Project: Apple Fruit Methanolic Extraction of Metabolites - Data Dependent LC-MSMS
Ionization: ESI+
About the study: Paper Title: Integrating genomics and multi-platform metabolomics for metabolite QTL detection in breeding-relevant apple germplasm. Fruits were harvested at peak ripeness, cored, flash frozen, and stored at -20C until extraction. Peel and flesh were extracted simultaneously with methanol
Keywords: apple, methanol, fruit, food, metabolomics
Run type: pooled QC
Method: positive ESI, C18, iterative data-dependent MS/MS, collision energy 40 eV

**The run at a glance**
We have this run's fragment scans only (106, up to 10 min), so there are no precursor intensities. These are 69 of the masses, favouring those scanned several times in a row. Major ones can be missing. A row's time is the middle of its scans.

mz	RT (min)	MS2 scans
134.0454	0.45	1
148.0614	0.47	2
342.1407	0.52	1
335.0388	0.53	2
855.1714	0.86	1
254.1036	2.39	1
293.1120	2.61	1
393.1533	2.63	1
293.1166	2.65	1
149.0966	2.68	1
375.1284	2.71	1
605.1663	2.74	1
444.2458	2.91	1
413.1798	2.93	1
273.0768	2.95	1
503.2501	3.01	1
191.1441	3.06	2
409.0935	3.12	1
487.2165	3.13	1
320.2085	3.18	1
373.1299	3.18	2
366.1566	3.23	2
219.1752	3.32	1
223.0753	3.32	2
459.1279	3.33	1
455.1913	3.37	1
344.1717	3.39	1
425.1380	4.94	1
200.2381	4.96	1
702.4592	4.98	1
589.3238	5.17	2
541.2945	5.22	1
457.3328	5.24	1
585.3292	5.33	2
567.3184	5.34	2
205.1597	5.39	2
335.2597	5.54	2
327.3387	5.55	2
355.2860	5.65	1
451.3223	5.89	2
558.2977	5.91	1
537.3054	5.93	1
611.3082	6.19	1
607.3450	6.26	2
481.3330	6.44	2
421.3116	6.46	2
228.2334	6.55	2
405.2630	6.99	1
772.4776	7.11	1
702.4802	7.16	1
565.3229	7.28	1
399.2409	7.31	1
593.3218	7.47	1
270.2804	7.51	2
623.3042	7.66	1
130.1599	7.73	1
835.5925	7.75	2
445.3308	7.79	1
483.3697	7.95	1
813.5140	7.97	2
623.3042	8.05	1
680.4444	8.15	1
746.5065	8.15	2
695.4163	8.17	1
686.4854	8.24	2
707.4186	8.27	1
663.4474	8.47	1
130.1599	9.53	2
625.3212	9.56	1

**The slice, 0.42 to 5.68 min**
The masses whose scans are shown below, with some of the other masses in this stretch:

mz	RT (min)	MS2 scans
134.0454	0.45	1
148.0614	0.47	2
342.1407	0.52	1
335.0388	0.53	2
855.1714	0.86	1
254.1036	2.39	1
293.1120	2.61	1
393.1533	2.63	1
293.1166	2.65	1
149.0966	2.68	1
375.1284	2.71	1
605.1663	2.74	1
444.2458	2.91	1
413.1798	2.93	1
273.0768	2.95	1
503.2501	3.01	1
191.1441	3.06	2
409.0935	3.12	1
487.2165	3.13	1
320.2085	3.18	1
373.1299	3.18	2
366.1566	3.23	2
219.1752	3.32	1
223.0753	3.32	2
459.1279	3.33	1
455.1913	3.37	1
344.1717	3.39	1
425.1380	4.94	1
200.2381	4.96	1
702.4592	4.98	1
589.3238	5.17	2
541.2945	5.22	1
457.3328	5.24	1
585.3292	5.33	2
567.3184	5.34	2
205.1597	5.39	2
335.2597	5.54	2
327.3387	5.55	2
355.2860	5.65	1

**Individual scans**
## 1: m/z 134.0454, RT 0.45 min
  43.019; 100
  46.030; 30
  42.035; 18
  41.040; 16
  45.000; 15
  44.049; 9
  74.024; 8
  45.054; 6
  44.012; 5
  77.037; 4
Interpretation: Composition C4H8NO4+; not identified further. A better scan would help confirm this.

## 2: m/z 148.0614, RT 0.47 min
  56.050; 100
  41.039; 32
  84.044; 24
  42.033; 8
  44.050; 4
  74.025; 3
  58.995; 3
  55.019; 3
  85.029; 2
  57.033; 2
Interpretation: Composition C5H10NO4+; not identified further. Class: Carboxylic acids and derivatives.

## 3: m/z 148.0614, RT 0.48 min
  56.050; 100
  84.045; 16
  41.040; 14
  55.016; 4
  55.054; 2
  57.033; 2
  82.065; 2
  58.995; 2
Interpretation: [M+H]+ of C5H9NO4: glutamic acid, NC(CCC(=O)O)C(=O)O. Class: Carboxylic acids and derivatives.
Possible structures for C5H9NO4 [M+H]+ (probability):
glutamic acid, NC(CCC(=O)O)C(=O)O: 0.92
other: 0.08

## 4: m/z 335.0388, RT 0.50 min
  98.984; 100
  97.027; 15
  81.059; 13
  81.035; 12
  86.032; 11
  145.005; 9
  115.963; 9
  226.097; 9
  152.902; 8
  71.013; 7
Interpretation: Best formula C8H10ClF3N4O5 as [M+H]+; not identified further.

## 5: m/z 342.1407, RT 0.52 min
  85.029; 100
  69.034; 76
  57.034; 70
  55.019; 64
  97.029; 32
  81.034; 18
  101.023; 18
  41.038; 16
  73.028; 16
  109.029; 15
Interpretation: Composition C12H24NO10+; not identified further.

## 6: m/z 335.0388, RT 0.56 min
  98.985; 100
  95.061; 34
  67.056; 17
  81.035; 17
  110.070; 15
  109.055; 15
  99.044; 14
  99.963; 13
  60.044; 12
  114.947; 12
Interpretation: Small ions: 95.061 C5H7N2+, 60.044 C2H6NO+.

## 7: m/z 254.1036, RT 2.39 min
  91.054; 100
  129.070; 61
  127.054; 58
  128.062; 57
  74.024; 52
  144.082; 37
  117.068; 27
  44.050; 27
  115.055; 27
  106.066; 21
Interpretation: Tentative composition C12H16NO5+.

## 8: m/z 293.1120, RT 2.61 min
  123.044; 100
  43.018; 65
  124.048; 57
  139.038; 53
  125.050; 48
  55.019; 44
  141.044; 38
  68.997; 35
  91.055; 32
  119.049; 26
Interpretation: Small ions: 91.055 C7H7+, 55.019 C3H3O+, 43.018 C2H3O+. Possible markers: 91.055 (benzyl or tropylium).

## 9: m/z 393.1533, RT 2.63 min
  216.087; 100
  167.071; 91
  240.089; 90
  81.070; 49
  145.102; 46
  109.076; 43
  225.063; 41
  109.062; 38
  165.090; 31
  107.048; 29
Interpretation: Tentative composition C16H21N6O6+. A better scan would help confirm this.
Possible structures for C16H20N6O6 [M+H]+ (probability):
COC(=O)NC(C(=O)OC)C(O)Cc1c(C)nc2n(C)c3nc[nH]c3c(=O)n12: 0.35
other: 0.65

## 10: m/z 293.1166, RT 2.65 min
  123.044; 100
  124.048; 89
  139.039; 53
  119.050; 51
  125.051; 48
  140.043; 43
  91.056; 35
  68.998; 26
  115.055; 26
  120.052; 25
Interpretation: Small ions: 115.055 C9H7+.

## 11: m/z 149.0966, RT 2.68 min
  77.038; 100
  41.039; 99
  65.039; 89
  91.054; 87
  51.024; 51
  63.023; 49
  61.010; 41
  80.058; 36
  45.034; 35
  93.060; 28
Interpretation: Composition C10H13O+; not identified further.
Possible structures for C10H12O [M+H]+ (probability):
Mesitaldehyde, Cc1cc(C)c(C=O)c(C)c1: 0.32
Estragole, C=CCc1ccc(OC)cc1: 0.05
Cuminaldehyde, CC(C)c1ccc(C=O)cc1: 0.04
other: 0.59

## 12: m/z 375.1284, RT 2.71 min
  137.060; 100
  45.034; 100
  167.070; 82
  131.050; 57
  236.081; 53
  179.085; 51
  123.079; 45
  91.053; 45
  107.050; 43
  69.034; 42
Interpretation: Small ions: 69.034 C4H5O+, 45.034 C2H5O+.

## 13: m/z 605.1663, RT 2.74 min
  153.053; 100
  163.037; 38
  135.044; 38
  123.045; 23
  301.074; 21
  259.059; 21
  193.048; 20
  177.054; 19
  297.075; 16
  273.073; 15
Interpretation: Tentative composition C32H29O12+. A better scan would help confirm this.

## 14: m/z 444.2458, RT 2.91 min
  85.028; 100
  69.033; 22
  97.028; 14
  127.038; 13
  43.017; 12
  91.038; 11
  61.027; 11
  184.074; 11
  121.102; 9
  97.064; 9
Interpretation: Likely formula C18H34O11 ([M+NH4]+, ion C18H38NO11+).
Possible structures for C18H34O11 [M+NH4]+ (probability):
CCCCCCOC1OC(CO)C(OC2OC(CO)C(O)C(O)C2O)C(O)C1O: 0.29
CCCCCCOC1OC(COC2OC(CO)C(O)C(O)C2O)C(O)C(O)C1O: 0.06
CCCCCCOC1C(O)OC(CO)C(OC2OC(CO)C(O)C(O)C2O)C1O: 0.06
CC(C)(C)CCOC1OC(COC2OC(CO)C(O)C(O)C2O)C(O)C(O)C1O: 0.05
CC(C)(C)CCOC1OC(CO)C(O)C(O)C1OC1OC(CO)C(O)C(O)C1O: 0.05
other: 0.49

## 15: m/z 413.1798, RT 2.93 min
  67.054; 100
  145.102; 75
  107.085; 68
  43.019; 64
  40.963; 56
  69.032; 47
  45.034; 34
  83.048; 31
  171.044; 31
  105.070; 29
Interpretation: Small ions: 145.102 C11H13+, 107.085 C8H11+, 67.054 C5H7+, 45.034 C2H5O+, 43.019 C2H3O+.

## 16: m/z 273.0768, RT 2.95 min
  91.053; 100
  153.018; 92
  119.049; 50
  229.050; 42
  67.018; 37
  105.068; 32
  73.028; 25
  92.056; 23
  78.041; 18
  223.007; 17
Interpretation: Likely formula C15H12O5 ([M+H]+, ion C15H13O5+).
Possible structures for C15H12O5 [M+H]+ (probability):
Naringenin chalcone, O=C(C=Cc1ccc(O)cc1)c1c(O)cc(O)cc1O: 0.25
naringenin, O=C1CC(c2ccc(O)cc2)Oc2cc(O)cc(O)c21: 0.06
other: 0.69

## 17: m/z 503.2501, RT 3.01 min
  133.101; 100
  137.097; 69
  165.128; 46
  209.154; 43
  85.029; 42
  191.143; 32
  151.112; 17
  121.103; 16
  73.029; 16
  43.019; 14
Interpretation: Composition C24H39O11+; not identified further. Class: Fatty Acyls.

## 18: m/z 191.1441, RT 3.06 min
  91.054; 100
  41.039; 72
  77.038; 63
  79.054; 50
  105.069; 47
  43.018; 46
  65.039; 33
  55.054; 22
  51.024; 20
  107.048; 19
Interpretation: Composition C13H19O+; not identified further.

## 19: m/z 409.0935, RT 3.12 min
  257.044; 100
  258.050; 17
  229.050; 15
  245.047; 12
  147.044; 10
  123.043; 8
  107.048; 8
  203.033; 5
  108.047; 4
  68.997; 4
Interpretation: Likely formula C22H16O8 ([M+H]+, ion C22H17O8+). Class: Flavonoids.
Possible structures for C22H17O8 [M]+ (probability):
Oc1cc(O)c2cc3c4c(c(O)cc3[o+]c2c1)CC(O)C(c1ccc(O)c(O)c1)O4: 0.14
other: 0.86

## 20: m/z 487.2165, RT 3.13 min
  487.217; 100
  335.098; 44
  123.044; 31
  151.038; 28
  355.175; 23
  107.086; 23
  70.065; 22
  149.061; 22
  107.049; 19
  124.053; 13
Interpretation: Small ions: 107.086 C8H11+, 70.065 C4H8N+. Possible markers: 70.065 (proline immonium).

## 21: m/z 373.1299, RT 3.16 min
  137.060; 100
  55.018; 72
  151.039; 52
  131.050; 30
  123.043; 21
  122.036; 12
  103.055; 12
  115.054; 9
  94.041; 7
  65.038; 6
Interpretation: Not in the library, but it fragments like paulownin (OC12COC(c3ccc4c(c3)OCO4)C1COC2c1ccc2c(c1)OCO2) offset by +2.0157 = +H2. So [M+H]+ of C20H20O7. The link is tentative.

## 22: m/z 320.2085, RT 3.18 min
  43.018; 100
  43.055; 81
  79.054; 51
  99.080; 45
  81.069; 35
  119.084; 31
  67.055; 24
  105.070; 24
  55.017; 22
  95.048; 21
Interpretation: Small ions: 81.069 C6H9+, 79.054 C6H7+, 67.055 C5H7+, 43.055 C3H7+, 43.018 C2H3O+. Ranked ion formulas (unconfirmed): C15H30NO6+, score 0.63.

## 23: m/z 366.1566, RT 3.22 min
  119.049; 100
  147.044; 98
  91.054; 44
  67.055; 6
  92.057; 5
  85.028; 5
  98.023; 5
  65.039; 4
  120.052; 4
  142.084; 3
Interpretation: Small ions: 91.054 C7H7+, 67.055 C5H7+. Possible markers: 91.054 (benzyl or tropylium).

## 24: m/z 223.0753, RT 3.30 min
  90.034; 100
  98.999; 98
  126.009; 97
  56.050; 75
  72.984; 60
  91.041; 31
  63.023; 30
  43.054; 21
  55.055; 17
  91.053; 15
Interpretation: [M+H]+ of C10H11ClN4, probably Acetamiprid, CC(=NC#N)N(C)Cc1ccc(Cl)nc1. Class: Pyridines and derivatives.
Possible structures for C10H11ClN4 [M+H]+ (probability):
Acetamiprid, CC(=NC#N)N(C)Cc1ccc(Cl)nc1: 0.77
other: 0.23

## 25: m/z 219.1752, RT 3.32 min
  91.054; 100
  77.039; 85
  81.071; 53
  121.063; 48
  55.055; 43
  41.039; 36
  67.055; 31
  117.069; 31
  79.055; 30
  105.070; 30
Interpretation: Likely formula C15H22O ([M+H]+, ion C15H23O+).

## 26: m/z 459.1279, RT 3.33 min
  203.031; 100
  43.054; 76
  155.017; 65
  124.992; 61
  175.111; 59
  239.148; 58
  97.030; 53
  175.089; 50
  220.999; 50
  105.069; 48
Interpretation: Tentatively Phloridzin, O=C(CCc1ccc(O)cc1)c1c(O)cc(O)cc1OC1OC(CO)C(O)C(O)C1O or a related isomer (C21H24O10, [M+Na]+). A better scan would help confirm this.
Possible structures for C21H24O10 [M+Na]+ (probability):
Phloridzin, O=C(CCc1ccc(O)cc1)c1c(O)cc(O)cc1OC1OC(CO)C(O)C(O)C1O: 0.27
other: 0.73

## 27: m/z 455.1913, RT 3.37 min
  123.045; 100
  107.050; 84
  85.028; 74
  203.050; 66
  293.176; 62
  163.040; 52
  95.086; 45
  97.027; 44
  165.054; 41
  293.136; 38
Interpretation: Precursor loses C6H10O5 to 293.136. Small ions: 123.045 C7H7O2+, 107.050 C7H7O+, 95.086 C7H11+.

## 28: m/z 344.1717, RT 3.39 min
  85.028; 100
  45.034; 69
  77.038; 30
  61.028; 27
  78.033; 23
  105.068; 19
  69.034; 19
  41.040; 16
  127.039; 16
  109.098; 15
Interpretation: Tentative composition C16H26NO7+.

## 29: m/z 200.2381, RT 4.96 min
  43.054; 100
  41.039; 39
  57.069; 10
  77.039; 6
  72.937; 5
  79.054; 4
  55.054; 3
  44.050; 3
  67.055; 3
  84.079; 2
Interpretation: Composition C13H30N+; not identified further. Class: Organonitrogen compounds.

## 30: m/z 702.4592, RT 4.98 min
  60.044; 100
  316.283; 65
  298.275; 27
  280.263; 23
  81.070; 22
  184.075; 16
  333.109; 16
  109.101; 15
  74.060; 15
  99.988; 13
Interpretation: Small ions: 109.101 C8H13+, 81.070 C6H9+, 74.060 C3H8NO+, 60.044 C2H6NO+.

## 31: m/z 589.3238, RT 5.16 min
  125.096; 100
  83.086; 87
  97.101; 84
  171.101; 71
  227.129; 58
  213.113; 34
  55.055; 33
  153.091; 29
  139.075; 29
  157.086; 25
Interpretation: Tentative composition C29H49O12+. This ion alone may not settle the call.

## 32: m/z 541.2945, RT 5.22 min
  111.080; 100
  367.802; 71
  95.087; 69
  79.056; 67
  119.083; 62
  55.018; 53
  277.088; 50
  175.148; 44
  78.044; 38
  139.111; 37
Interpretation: Small ions: 95.087 C7H11+, 55.018 C3H3O+.

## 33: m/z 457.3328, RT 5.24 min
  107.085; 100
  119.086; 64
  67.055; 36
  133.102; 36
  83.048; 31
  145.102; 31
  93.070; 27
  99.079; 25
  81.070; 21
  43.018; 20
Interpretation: Tentative composition C29H45O4+.
Possible structures for C29H44O4 [M+H]+ (probability):
Callystatin A, CCC(C=CC1CC=CC(=O)O1)=CC(C)CC=CC(C)=CC(C)C(=O)C(C)C(O)C(C)CC: 0.46
other: 0.54

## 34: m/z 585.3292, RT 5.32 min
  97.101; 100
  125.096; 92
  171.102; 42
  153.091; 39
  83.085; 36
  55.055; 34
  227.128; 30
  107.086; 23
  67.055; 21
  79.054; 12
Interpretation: Tentative composition C30H49O11+.

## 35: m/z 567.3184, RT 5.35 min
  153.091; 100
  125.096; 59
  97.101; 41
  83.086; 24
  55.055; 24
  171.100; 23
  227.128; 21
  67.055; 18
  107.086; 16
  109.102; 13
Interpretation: Tentative composition C30H47O10+. This ion alone may not settle the call.

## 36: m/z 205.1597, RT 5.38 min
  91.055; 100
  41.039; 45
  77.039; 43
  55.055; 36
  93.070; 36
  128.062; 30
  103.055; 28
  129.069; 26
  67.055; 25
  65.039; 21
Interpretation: Composition C14H21O+; not identified further.

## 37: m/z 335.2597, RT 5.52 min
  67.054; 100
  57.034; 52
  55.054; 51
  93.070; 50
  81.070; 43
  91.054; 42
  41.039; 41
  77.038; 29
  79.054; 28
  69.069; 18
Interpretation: Likely formula C21H34O3 ([M+H]+, ion C21H35O3+).

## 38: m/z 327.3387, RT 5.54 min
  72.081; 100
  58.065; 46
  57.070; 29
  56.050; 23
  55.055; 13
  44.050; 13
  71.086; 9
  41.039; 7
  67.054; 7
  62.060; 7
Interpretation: Composition C20H43N2O+; not identified further.

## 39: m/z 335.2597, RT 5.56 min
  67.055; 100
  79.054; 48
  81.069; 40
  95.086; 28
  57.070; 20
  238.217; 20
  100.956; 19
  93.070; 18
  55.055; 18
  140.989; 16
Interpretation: Composition C21H35O3+; not identified further.

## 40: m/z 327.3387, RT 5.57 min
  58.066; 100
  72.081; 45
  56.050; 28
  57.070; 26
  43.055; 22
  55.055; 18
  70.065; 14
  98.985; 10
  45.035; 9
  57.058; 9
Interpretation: Composition C20H43N2O+; not identified further.

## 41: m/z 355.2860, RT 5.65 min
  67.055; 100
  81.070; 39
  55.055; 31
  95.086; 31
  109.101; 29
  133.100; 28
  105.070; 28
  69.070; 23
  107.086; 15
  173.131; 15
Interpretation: Likely formula C21H38O4 ([M+H]+, ion C21H39O4+).

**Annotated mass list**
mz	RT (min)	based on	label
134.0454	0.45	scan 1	probably C4H8NO4+
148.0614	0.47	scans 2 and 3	glutamic acid, C5H9NO4 [M+H]+
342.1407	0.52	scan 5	C12H24NO10+
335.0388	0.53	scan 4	probably C8H10ClF3N4O5 [M+H]+
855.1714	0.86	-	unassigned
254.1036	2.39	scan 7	tentatively C12H16NO5+
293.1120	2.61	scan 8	unassigned
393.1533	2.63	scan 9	tentatively C16H21N6O6+
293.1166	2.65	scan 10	unassigned
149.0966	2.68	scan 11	C10H13O+
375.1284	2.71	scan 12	unassigned
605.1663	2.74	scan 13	tentatively C32H29O12+
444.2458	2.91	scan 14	probably C18H34O11 [M+NH4]+
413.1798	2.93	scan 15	unassigned
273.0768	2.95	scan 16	probably C15H12O5 [M+H]+
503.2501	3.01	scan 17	C24H39O11+
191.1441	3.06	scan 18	C13H19O+
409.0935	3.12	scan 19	probably C22H16O8 [M+H]+
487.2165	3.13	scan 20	unassigned
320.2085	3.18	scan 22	unassigned
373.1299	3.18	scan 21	probably C20H20O7 [M+H]+
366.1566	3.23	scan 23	unassigned
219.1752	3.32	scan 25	probably C15H22O [M+H]+
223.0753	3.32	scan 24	likely Acetamiprid, C10H11ClN4 [M+H]+
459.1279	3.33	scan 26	tentatively Phloridzin or an isomer, C21H24O10 [M+Na]+
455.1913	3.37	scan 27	unassigned
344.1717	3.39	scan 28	tentatively C16H26NO7+
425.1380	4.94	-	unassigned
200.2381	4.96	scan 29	C13H30N+
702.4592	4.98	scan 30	unassigned
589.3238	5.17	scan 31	tentatively C29H49O12+
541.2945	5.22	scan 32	unassigned
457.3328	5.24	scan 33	tentatively C29H45O4+
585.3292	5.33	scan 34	tentatively C30H49O11+
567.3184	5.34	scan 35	tentatively C30H47O10+
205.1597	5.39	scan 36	C14H21O+
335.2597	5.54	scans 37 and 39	probably C21H34O3 [M+H]+
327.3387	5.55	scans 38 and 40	C20H43N2O+
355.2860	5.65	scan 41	probably C21H38O4 [M+H]+